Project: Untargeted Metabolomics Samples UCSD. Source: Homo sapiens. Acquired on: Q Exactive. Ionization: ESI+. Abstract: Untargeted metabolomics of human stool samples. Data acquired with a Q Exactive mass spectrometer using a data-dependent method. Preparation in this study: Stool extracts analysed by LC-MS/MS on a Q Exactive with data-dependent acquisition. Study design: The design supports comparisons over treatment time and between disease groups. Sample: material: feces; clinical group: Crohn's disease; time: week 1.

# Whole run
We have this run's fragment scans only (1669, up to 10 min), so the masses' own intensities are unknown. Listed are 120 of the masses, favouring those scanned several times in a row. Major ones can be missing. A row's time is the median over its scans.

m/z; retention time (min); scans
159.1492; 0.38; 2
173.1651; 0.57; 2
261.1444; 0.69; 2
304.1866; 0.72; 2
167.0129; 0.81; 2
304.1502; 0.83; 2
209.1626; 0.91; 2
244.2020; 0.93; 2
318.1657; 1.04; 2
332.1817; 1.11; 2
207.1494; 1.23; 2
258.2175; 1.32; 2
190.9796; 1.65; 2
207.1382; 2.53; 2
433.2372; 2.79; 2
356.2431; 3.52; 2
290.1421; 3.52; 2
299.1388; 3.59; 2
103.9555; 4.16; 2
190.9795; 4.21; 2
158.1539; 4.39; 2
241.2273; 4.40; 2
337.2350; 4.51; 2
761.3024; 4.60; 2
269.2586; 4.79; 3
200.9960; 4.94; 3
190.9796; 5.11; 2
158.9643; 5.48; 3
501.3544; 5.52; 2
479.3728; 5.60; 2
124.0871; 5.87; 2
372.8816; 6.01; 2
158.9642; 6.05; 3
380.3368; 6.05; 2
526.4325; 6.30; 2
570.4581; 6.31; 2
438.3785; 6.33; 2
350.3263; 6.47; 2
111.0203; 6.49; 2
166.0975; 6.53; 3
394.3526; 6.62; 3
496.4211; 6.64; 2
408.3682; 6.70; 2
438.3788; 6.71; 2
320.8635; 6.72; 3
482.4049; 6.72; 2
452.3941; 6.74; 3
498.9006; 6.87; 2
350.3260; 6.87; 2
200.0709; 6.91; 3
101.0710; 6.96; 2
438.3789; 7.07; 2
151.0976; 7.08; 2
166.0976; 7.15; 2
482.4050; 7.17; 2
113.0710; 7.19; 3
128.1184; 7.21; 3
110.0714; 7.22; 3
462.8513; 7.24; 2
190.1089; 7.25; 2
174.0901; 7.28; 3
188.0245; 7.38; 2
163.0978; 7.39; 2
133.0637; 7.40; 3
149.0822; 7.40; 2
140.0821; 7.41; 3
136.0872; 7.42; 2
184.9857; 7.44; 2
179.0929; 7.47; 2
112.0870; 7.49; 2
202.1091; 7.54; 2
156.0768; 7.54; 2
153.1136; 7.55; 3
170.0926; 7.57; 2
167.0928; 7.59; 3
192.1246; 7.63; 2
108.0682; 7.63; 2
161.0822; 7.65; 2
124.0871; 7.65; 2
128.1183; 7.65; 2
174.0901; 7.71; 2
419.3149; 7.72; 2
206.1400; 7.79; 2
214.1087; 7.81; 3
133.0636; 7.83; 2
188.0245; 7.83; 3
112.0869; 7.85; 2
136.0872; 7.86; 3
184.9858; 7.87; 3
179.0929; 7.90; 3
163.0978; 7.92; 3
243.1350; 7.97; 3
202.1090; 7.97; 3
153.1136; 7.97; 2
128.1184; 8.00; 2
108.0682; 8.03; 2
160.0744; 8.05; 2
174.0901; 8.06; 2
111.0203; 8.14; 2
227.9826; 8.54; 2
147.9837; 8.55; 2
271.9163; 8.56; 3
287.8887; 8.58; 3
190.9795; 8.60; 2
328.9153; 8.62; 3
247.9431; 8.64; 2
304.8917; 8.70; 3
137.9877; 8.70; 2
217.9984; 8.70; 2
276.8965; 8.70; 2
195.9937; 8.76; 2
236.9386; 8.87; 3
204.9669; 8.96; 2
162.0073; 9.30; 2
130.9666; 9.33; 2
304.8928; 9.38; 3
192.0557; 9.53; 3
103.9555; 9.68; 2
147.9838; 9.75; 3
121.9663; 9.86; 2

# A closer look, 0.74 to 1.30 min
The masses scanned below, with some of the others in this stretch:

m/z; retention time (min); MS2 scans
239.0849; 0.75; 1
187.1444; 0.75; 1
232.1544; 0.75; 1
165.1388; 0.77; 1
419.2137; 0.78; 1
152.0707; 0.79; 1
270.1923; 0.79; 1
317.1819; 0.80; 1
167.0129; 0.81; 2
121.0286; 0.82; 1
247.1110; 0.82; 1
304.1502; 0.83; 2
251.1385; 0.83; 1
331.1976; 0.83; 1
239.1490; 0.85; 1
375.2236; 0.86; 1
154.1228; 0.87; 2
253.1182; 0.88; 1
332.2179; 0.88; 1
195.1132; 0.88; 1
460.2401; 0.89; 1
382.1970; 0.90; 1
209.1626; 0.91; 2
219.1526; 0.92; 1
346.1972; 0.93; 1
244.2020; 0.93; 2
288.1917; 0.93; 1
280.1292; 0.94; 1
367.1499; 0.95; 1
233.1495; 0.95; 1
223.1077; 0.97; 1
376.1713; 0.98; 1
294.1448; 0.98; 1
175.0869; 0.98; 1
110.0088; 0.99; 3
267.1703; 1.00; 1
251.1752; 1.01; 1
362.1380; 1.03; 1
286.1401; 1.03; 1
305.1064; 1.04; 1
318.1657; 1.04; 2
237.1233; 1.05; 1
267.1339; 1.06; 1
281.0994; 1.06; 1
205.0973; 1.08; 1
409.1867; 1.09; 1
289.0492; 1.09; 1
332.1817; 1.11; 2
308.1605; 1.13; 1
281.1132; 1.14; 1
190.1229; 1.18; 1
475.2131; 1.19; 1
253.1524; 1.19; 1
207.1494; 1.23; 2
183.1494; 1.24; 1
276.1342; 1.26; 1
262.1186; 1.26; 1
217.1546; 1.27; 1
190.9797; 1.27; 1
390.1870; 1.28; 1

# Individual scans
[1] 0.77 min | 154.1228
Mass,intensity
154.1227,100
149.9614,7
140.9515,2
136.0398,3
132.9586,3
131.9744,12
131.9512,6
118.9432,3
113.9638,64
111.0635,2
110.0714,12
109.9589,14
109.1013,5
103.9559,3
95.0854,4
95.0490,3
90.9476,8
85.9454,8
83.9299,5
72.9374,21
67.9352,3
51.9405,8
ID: Reads as inorganic or metal-containing ion. Estimated probability 0.80.

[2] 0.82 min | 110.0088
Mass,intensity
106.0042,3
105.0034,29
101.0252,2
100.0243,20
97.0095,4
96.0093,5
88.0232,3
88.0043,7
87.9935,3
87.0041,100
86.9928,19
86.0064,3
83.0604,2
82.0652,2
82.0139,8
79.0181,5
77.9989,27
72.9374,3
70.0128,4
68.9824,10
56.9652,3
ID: Likely magnesium adduct ion: MgC3H4NO2+. Estimated probability 0.94.

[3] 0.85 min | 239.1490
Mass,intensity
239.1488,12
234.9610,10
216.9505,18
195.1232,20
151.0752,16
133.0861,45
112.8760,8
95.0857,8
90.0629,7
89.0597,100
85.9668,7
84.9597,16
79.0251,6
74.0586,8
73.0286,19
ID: [M+H]+ of C10H22O6; best candidate, uncertain: pentaethylene glycol, OCCOCCOCCOCCOCCO. Estimated probability 0.59. Class: Organooxygen compounds.
Peaks: 73.0286: C3H5O2+ | 89.0597: C4H9O2+ | 95.0857: C7H11+ | 133.0861: C6H13O3+ | 151.0752: C9H11O2+ | 195.1232: C8H19O5+ | 239.1488: precursor
Possible structures for C10H22O6 [M+H]+ (probability): 59% pentaethylene glycol, OCCOCCOCCOCCOCCO | 41% not listed

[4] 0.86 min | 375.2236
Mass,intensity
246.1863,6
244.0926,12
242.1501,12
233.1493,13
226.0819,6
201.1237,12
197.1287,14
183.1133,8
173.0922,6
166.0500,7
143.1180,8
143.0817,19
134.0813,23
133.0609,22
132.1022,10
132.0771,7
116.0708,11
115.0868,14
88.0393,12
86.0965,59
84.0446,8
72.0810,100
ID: Tentative composition C16H31N4O6+. Estimated probability 0.69.
Peaks: 72.0810: C4H10N+ | 84.0446: C4H6NO+ | 86.0965: C5H12N+ | 88.0393: C3H6NO2+ | 115.0868: C5H11N2O+ | 116.0708: C5H10NO2+ | 132.0771: C4H10N3O2+ | 132.1022: C6H14NO2+ | 133.0609: C4H9N2O3+ | 134.0813: C5H12NO3+ | 143.0817: C6H11N2O2+ | 143.1180: C7H15N2O+ | 166.0500: C8H8NO3+ | 173.0922: C7H13N2O3+ | 183.1133: C9H15N2O2+ | 197.1287: C10H17N2O2+ | 201.1237: C9H17N2O3+ | 233.1493: C10H21N2O4+ | 242.1501: C11H20N3O3+ | 244.0926: C9H14N3O5+

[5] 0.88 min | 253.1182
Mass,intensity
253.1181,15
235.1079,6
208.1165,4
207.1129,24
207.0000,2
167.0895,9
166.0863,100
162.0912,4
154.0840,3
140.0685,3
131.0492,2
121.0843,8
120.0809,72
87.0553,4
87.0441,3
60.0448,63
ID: Putatively Ser-phe (C12H16N2O4, [M+H]+): OC(=O)C(Cc1ccccc1)NC(=O)C(N)CO.
Peaks: 60.0448: C2H6NO+ | 87.0553: C3H7N2O+ | 120.0809: C8H10N+ phenylalanine immonium | 131.0492: C9H7O+ | 162.0912: C10H12NO+ | 166.0863: C9H12NO2+ (*NC(Cc1ccccc1)C(=O)O) | 207.1129: C11H15N2O2+ | 235.1079: C12H15N2O3+ | 253.1181: precursor

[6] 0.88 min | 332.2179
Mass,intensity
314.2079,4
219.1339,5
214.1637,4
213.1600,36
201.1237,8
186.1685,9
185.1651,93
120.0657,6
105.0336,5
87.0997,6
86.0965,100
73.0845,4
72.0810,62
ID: Ion C15H30N3O5+, likely [M+H]+ of C15H29N3O5; structure open. Estimated probability 0.99.
Peaks: 72.0810: C4H10N+ | 86.0965: C5H12N+ | 105.0336: C7H5O+ | 120.0657: C4H10NO3+ | 185.1651: C10H21N2O+ | 201.1237: C9H17N2O3+ | 213.1600: C11H21N2O2+ | 219.1339: C9H19N2O4+
Possible structures for C15H29N3O5 [M+H]+ (probability): 9% Leu-Val-Thr, CC(C)CC(N)C(=O)NC(C(=O)NC(C(=O)O)C(C)O)C(C)C | 3% Ile-Val-Thr, CCC(C)C(N)C(=O)NC(C(=O)NC(C(=O)O)C(C)O)C(C)C | 88% not listed

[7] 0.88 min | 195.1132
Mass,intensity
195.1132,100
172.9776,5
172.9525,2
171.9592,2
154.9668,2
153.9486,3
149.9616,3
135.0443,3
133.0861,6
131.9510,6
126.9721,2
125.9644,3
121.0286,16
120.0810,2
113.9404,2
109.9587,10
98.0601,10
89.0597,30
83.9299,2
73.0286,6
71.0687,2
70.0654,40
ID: Ion C10H15N2O2+, likely [M+H]+ of C10H14N2O2; structure open. Estimated probability 0.92. Class: Carboxylic acids and derivatives.
Peaks: 70.0654: C4H8N+ | 73.0286: C3H5O2+ | 98.0601: C5H8NO+ | 120.0810: C8H10N+ | 121.0286: C7H5O2+ | 135.0443: C8H7O2+ | 195.1132: precursor
Possible structures for C10H14N2O2 [M+H]+ (probability): 50% O=C1C2CCCN2C(=O)C2CCCN12 | 4% C=CCC1NC(=O)C2CCCN2C1=O | 3% O=C1NC2(CCC2)C(=O)N2CCCC12 | 43% not listed

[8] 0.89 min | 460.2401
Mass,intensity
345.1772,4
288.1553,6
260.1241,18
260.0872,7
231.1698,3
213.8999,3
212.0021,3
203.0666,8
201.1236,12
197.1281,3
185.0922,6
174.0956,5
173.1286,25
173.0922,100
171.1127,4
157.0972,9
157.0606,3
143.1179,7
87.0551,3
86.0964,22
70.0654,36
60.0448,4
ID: Ion C19H34N5O8+, likely [M+H]+ of C19H33N5O8; structure open. Estimated probability 0.96. Class: Polypeptides.
Peaks: 60.0448: C2H6NO+ | 70.0654: C4H8N+ | 86.0964: C5H12N+ | 143.1179: C7H15N2O+ | 157.0972: C7H13N2O2+ | 171.1127: C8H15N2O2+ | 173.0922: C7H13N2O3+ | 173.1286: C8H17N2O2+ | 185.0922: C8H13N2O3+ | 201.1236: C9H17N2O3+ | 203.0666: C7H11N2O5+ | 260.0872: C9H14N3O6+ | 260.1241: C10H18N3O5+ | 288.1553: C12H22N3O5+

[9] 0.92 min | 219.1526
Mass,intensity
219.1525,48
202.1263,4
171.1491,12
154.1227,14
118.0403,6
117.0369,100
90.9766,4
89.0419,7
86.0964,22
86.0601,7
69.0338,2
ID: Likely N-(5-aminopentyl)-4-methylsulfanylbutanamide, CSCCCC(=O)NCCCCCN (C10H22N2OS, [M+H]+). Estimated probability 0.71.
Peaks: 86.0601: C4H8NO+ | 86.0964: C5H12N+ (*CCCCCN) | 89.0419: C4H9S+ (*CCCSC) | 117.0369: C5H9OS+ (*C(=O)CCCSC) | 154.1227: C9H16NO+ | 171.1491: C9H19N2O+ | 219.1525: precursor
Possible structures for C10H22N2OS [M+H]+ (probability): 71% N-(5-aminopentyl)-4-methylsulfanylbutanamide, CSCCCC(=O)NCCCCCN | 29% not listed

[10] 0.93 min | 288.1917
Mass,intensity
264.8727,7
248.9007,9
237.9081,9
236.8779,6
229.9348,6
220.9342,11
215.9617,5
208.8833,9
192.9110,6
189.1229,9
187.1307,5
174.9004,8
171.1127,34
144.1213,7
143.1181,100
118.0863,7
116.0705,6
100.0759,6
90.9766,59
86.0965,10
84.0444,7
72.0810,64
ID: Ion C13H26N3O4+, likely [M+H]+ of C13H25N3O4; structure open. Estimated probability 0.96.
Peaks: 72.0810: C4H10N+ | 84.0444: C4H6NO+ | 86.0965: C5H12N+ | 100.0759: C5H10NO+ | 116.0705: C5H10NO2+ | 118.0863: C5H12NO2+ | 143.1181: C7H15N2O+ | 171.1127: C8H15N2O2+ | 189.1229: C8H17N2O3+
Possible structures for C13H25N3O4 [M+H]+ (probability): 33% Ala-Val-Val, CC(N)C(=O)NC(C(=O)NC(C(=O)O)C(C)C)C(C)C | 67% not listed

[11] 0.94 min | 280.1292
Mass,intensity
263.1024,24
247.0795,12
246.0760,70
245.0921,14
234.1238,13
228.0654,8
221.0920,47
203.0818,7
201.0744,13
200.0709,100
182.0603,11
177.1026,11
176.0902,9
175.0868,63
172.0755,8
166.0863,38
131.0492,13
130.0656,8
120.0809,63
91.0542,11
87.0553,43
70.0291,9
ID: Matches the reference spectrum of asparaginyl-phenylalanine. Formula C13H17N3O4, ion [M+H]+, structure NC(=O)CC(N)C(=O)NC(Cc1ccccc1)C(=O)O.
Peaks: 70.0291: C3H4NO+ | 87.0553: C3H7N2O+ | 91.0542: C7H7+ benzyl/tropylium | 120.0809: C8H10N+ phenylalanine immonium | 130.0656: C9H8N+ | 131.0492: C9H7O+ | 166.0863: C9H12NO2+ (*NC(Cc1ccccc1)C(=O)O) | 172.0755: C11H10NO+ | 175.0868: C10H11N2O+ | 177.1026: C10H13N2O+ | 182.0603: C12H8NO+ | 200.0709: C12H10NO2+ | 203.0818: C11H11N2O2+ | 221.0920: C11H13N2O3+ (*C(N)C(=O)NC(Cc1ccccc1)C(=O)O) | 234.1238: C12H16N3O2+ | 245.0921: C13H13N2O3+ | 263.1024: C13H15N2O4+

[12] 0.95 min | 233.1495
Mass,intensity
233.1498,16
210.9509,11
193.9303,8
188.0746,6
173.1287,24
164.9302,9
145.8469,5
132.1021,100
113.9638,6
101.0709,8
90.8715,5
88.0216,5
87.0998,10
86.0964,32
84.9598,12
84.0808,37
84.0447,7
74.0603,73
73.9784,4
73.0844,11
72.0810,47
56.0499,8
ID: Ion C10H21N2O4+, likely [M+H]+ of C10H20N2O4; structure open. Estimated probability 0.97.
Peaks: 56.0499: C3H6N+ | 72.0810: C4H10N+ | 74.0603: C3H8NO+ | 84.0447: C4H6NO+ | 84.0808: C5H10N+ | 86.0964: C5H12N+ | 101.0709: C4H9N2O+ | 132.1021: C6H14NO2+ | 173.1287: C8H17N2O2+ | 233.1498: precursor
Possible structures for C10H20N2O4 [M+H]+ (probability): 23% COC(=O)C(NC(=O)C(N)C(C)O)C(C)C (in silico) | 77% not listed

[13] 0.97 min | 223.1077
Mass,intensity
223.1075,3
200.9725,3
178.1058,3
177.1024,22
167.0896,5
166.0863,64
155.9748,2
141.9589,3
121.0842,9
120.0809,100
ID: Neutral formula C11H14N2O3 ([M+H]+); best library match Glycyl-L-phenylalanine, SMILES N(C(=O)CN)C(Cc1ccccc1)C(=O)O. Regioisomers cannot be ruled out by MS2. Belongs to Organic acids and derivatives > Carboxylic acids and derivatives.
Peaks: 120.0809: C8H10N+ phenylalanine immonium | 166.0863: C9H12NO2+ (*NC(Cc1ccccc1)C(=O)O) | 177.1024: C10H13N2O+ | 223.1075: precursor

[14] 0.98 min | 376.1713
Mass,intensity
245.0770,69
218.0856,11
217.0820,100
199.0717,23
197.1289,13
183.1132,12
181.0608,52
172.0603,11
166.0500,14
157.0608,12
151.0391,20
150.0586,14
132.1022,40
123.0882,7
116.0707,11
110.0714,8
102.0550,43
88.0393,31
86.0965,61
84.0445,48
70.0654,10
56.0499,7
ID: Ion C15H26N3O8+, likely [M+H]+ of C15H25N3O8; structure open. Estimated probability 0.95. Class: Polypeptides.
Peaks: 56.0499: C3H6N+ | 70.0654: C4H8N+ | 84.0445: C4H6NO+ | 86.0965: C5H12N+ | 88.0393: C3H6NO2+ | 102.0550: C4H8NO2+ | 110.0714: C5H8N3+ | 116.0707: C5H10NO2+ | 132.1022: C6H14NO2+ | 151.0391: C8H7O3+ | 157.0608: C6H9N2O3+ | 166.0500: C8H8NO3+ | 172.0603: C7H10NO4+ | 181.0608: C8H9N2O3+ | 183.1132: C9H15N2O2+ | 197.1289: C10H17N2O2+ | 199.0717: C8H11N2O4+ | 217.0820: C8H13N2O5+ | 245.0770: C9H13N2O6+
Possible structures for C15H25N3O8 [M+H]+ (probability): 10% Asp-Glu-Leu, CC(C)CC(NC(=O)C(CCC(=O)O)NC(=O)C(N)CC(=O)O)C(=O)O | 7% Asp-Glu-Ile, CCC(C)C(NC(=O)C(CCC(=O)O)NC(=O)C(N)CC(=O)O)C(=O)O | 4% Glu-Asp-Ile, CCC(C)C(NC(=O)C(CC(=O)O)NC(=O)C(N)CCC(=O)O)C(=O)O | 79% not listed

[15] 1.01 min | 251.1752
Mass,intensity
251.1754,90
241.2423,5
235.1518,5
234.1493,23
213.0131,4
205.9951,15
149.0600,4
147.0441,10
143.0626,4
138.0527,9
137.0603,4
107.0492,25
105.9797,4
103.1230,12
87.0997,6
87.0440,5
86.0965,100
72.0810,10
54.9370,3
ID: Ion C14H23N2O2+, likely [M+H]+ of C14H22N2O2; structure open. Estimated probability 0.87.
Peaks: 72.0810: C4H10N+ | 86.0965: C5H12N+ | 87.0440: C4H7O2+ | 103.1230: C5H15N2+ | 107.0492: C7H7O+ | 137.0603: C8H9O2+ | 149.0600: C9H9O2+ | 234.1493: C14H20NO2+ | 251.1754: precursor
Possible structures for C14H22N2O2 [M+H]+ (probability): 22% NCCCCCNC(=O)CCc1ccc(O)cc1 (in silico) | 78% not listed

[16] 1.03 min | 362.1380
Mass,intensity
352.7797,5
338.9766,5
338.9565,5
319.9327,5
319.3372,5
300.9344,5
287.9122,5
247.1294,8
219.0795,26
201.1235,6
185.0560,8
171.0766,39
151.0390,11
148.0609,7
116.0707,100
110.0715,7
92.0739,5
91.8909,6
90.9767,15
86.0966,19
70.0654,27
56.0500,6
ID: Ion C14H24N3O6S+, likely [M+H]+ of C14H23N3O6S; structure open. Estimated probability 0.73.
Peaks: 56.0500: C3H6N+ | 70.0654: C4H8N+ | 86.0966: C5H12N+ | 110.0715: C5H8N3+ | 116.0707: C5H10NO2+ | 148.0609: C5H10NO4+ | 151.0390: C8H7O3+ | 171.0766: C7H11N2O3+ | 185.0560: C7H9N2O4+ | 201.1235: C9H17N2O3+ | 219.0795: C8H15N2O3S+ | 247.1294: C10H19N2O5+
Possible structures for C14H23N3O6S [M+H]+ (probability): 13% Asp-Met-Pro, CSCCC(NC(=O)C(N)CC(=O)O)C(=O)N1CCCC1C(=O)O | 87% not listed

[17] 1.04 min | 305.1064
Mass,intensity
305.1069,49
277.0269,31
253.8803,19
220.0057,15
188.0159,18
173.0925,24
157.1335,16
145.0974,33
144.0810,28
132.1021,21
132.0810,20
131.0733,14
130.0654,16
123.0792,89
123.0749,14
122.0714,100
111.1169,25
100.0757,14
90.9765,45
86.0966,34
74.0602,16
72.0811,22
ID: Ion formula C14H17N4O2S+; adduct and structure open. A better scan would help confirm this. Estimated probability 0.93.
Peaks: 72.0811: C4H10N+ | 74.0602: C3H8NO+ | 86.0966: C5H12N+ | 100.0757: C5H10NO+ | 122.0714: C6H8N3+ | 123.0792: C6H9N3+• | 130.0654: C9H8N+ | 131.0733: C9H9N+• | 132.0810: C9H10N+ | 144.0810: C10H10N+ | 145.0974: C6H13N2O2+ | 188.0159: C10H6NOS+ | 305.1069: precursor
Possible structures for C14H17N4O2S [M]+ (probability): 7% Cc1ncc(C[n+]2csc(CCOC=C=O)c2C)c(N)n1 (in silico) | 7% CC(=O)Nc1nc(C)ncc1C[n+]1csc(CC=O)c1C (in silico) | 86% not listed

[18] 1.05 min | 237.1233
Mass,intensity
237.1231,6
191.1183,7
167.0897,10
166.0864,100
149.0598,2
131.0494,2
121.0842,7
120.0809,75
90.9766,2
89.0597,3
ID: Ion formula C12H17N2O3+; adduct and structure open. Estimated probability 1.00. Class: Carboxylic acids and derivatives.
Peaks: 120.0809: C8H10N+ | 166.0864: C9H12NO2+ | 191.1183: C11H15N2O+ | 237.1231: precursor
Possible structures for C12H16N2O3 [M+H]+ (probability): 29% Ala-phe, CC(N)C(=O)NC(Cc1ccccc1)C(=O)O | 8% 2-(ethylcarbamoylamino)-3-phenylpropanoic acid, CCNC(=O)NC(Cc1ccccc1)C(=O)O | 3% beta-Ala-Phe, NCCC(=O)NC(Cc1ccccc1)C(=O)O | 60% not listed

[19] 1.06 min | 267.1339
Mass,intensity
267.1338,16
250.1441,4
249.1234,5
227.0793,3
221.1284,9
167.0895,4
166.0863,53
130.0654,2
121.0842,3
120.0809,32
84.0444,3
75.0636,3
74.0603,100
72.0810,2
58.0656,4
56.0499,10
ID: H-Thr-Phe-OH, C13H18N2O4, [M+H]+, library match (level 2). SMILES CC(O)C(N)C(=O)NC(Cc1ccccc1)C(=O)O.
Peaks: 56.0499: C3H6N+ | 58.0656: C3H8N+ | 72.0810: C4H10N+ | 74.0603: C3H8NO+ | 84.0444: C4H6NO+ | 120.0809: C8H10N+ phenylalanine immonium | 166.0863: C9H12NO2+ (*NC(Cc1ccccc1)C(=O)O) | 221.1284: C12H17N2O2+ | 249.1234: C13H17N2O3+ | 267.1338: precursor

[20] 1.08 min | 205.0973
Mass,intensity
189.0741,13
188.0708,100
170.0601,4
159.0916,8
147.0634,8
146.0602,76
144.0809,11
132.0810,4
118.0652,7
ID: Putatively Tryptophan (C11H12N2O2, [M+H]+): NC(Cc1c[nH]c2ccccc12)C(=O)O Alternative with the same formula: O=C(O)CNCc1c[nH]c2ccccc12. Belongs to Organoheterocyclic compounds / Indoles and derivatives.
Peaks: 118.0652: C8H8N+ | 132.0810: C9H10N+ | 144.0809: C10H10N+ | 146.0602: C9H8NO+ | 159.0916: C10H11N2+ | 170.0601: C11H8NO+ | 188.0708: C11H10NO2+

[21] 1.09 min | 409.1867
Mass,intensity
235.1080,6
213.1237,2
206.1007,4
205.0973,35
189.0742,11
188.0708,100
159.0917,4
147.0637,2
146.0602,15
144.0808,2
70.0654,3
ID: Elutes with scan 20, and the two masses fit one molecule, C11H12N2O2, as [M+H]+ there and [2M+H]+ here. That would make the ion C22H25N4O4+.
Peaks: 146.0602: C9H8NO+ | 188.0708: C11H10NO2+ | 205.0973: C11H13N2O2+ | 235.1080: C12H15N2O3+

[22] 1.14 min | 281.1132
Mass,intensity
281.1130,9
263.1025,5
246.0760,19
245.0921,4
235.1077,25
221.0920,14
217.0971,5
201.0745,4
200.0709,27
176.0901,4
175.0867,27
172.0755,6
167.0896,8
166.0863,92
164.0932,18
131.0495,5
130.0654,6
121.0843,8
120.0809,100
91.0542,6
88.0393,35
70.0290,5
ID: [M+H]+ of Asp-Phe (C13H16N2O5); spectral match. O=C(O)CC(N)C(O)=NC(Cc1ccccc1)C(=O)O. (Organic acids and derivatives > Carboxylic acids and derivatives).
Peaks: 70.0290: C3H4NO+ | 88.0393: C3H6NO2+ | 91.0542: C7H7+ benzyl/tropylium | 120.0809: C8H10N+ phenylalanine immonium | 130.0654: C9H8N+ | 131.0495: C9H7O+ | 166.0863: C9H12NO2+ | 172.0755: C11H10NO+ | 175.0867: C10H11N2O+ | 200.0709: C12H10NO2+ | 217.0971: C12H13N2O2+ | 221.0920: C11H13N2O3+ (*C(N)C(O)=NC(Cc1ccccc1)C(=O)O) | 235.1077: C12H15N2O3+ | 245.0921: C13H13N2O3+ | 246.0760: C13H12NO4+ | 263.1025: C13H15N2O4+ | 281.1130: precursor

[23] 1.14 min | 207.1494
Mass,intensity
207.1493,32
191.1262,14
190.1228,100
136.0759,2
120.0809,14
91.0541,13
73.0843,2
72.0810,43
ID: Ion formula C12H19N2O+; adduct and structure open. Estimated probability 1.00. Class: Benzene and substituted derivatives.
Peaks: 72.0810: C4H10N+ | 91.0541: C7H7+ | 120.0809: C8H10N+ | 190.1228: C12H16NO+ | 207.1493: precursor

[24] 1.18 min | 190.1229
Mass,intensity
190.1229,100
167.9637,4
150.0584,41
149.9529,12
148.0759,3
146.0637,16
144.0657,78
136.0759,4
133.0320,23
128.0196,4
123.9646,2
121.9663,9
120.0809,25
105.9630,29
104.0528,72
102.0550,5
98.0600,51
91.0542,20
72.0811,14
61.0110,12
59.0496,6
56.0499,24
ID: Tentative composition C12H16NO+. This ion alone may not settle the call. Much of the strong signal is not assigned to this ion.

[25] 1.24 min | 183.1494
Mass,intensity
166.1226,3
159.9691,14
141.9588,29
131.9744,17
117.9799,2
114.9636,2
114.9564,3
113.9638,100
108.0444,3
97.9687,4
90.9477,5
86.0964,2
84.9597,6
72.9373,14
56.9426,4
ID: Reads as inorganic or metal-containing ion. Estimated probability 0.80.

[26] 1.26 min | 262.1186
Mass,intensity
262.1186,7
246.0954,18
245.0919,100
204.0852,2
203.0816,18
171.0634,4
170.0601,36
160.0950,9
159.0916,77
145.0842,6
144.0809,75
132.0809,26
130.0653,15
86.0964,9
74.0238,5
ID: Level 2: Trp-gly | C13H15N3O3 | [M+H]+ | NC(Cc1c[nH]c2ccccc12)C(=O)NCC(=O)O. Belongs to Organic acids and derivatives > Carboxylic acids and derivatives.
Peaks: 74.0238: C2H4NO2+ | 130.0653: C9H8N+ indolylmethyl (quinolinium) | 132.0809: C9H10N+ (*Cc1c[nH]c2ccccc12) | 144.0809: C10H10N+ | 159.0916: C10H11N2+ tryptophan immonium | 170.0601: C11H8NO+ | 203.0816: C11H11N2O2+ | 245.0919: C13H13N2O3+ | 262.1186: precursor

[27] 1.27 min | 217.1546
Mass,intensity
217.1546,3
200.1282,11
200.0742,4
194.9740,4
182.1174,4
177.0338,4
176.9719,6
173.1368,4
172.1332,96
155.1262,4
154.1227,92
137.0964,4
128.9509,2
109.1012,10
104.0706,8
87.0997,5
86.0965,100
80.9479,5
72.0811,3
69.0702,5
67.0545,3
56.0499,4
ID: Ion formula C10H21N2O3+; adduct and structure open. Estimated probability 0.99. Class: Carboxylic acids and derivatives.
Peaks: 56.0499: C3H6N+ | 69.0702: C5H9+ | 86.0965: C5H12N+ | 104.0706: C4H10NO2+ | 109.1012: C8H13+ | 154.1227: C9H16NO+ | 172.1332: C9H18NO2+ | 182.1174: C10H16NO2+ | 200.1282: C10H18NO3+ | 217.1546: precursor

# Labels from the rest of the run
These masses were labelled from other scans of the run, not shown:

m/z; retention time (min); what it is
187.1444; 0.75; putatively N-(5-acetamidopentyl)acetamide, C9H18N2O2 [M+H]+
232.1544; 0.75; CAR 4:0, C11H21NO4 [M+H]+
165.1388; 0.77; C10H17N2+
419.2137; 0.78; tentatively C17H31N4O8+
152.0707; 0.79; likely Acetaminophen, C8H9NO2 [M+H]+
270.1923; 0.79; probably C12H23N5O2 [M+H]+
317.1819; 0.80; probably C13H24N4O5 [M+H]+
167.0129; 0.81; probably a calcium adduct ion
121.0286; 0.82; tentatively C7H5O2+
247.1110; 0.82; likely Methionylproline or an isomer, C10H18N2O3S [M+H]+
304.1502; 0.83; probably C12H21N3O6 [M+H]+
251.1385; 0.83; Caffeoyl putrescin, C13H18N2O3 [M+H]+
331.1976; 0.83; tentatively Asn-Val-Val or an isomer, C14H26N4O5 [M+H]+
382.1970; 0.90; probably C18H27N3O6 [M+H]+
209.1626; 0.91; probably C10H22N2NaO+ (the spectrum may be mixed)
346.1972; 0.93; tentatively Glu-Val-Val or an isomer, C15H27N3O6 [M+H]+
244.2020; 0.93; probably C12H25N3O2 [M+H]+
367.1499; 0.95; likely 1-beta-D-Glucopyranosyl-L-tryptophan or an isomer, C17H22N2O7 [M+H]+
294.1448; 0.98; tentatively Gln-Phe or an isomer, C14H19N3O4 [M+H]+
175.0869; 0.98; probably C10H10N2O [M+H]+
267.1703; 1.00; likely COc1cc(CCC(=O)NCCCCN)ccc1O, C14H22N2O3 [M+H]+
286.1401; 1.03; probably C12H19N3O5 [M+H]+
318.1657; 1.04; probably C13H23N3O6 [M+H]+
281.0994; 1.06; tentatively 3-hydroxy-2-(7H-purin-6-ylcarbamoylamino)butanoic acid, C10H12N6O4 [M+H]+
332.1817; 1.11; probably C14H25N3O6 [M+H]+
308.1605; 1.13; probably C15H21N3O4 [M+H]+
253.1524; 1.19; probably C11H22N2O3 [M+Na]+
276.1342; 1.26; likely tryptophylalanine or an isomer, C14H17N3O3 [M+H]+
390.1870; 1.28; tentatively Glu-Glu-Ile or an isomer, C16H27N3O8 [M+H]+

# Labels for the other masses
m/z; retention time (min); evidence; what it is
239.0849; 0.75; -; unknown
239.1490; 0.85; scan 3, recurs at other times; tentatively pentaethylene glycol, C10H22O6 [M+H]+, usually a lab contaminant (perhaps background, or a peak's tail)
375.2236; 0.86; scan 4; tentatively C16H31N4O6+
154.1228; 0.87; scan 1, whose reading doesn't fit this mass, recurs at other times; unknown (perhaps background, or a peak's tail)
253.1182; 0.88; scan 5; putatively Ser-phe, C12H16N2O4 [M+H]+
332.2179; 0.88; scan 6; probably C15H29N3O5 [M+H]+
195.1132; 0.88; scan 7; probably C10H14N2O2 [M+H]+
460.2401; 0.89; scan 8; probably C19H33N5O8 [M+H]+
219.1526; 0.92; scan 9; likely N-(5-aminopentyl)-4-methylsulfanylbutanamide, C10H22N2OS [M+H]+
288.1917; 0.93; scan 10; probably C13H25N3O4 [M+H]+
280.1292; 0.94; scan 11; putatively asparaginyl-phenylalanine, C13H17N3O4 [M+H]+
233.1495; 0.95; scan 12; probably C10H20N2O4 [M+H]+
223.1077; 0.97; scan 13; putatively Glycyl-L-phenylalanine, C11H14N2O3 [M+H]+
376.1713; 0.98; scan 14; probably C15H25N3O8 [M+H]+
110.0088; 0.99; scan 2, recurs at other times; probably a magnesium adduct ion (perhaps background, or a peak's tail)
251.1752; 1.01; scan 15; probably C14H22N2O2 [M+H]+
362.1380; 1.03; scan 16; probably C14H23N3O6S [M+H]+
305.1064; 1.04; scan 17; probably C14H17N4O2S+
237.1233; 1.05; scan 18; C12H17N2O3+
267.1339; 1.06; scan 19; putatively H-Thr-Phe-OH, C13H18N2O4 [M+H]+
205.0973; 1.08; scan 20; putatively Tryptophan or an isomer, C11H12N2O2 [M+H]+
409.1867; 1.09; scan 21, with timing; probably [2M+H]+ of the molecule that gives 205.0973 (putatively Tryptophan or an isomer)
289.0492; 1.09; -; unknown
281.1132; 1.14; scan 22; putatively Asp-Phe, C13H16N2O5 [M+H]+
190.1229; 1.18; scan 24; tentatively C12H16NO+ (the spectrum may be mixed)
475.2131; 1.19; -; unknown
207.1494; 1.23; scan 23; C12H19N2O+
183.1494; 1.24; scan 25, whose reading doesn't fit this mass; unknown
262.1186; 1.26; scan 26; putatively Trp-gly, C13H15N3O3 [M+H]+
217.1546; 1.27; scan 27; C10H21N2O3+
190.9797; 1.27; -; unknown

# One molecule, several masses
- At 1.08 min, 2 masses probably come from one molecule, putatively Tryptophan or an isomer (C11H12N2O2): 205.0973 [M+H]+ and 409.1867 [2M+H]+.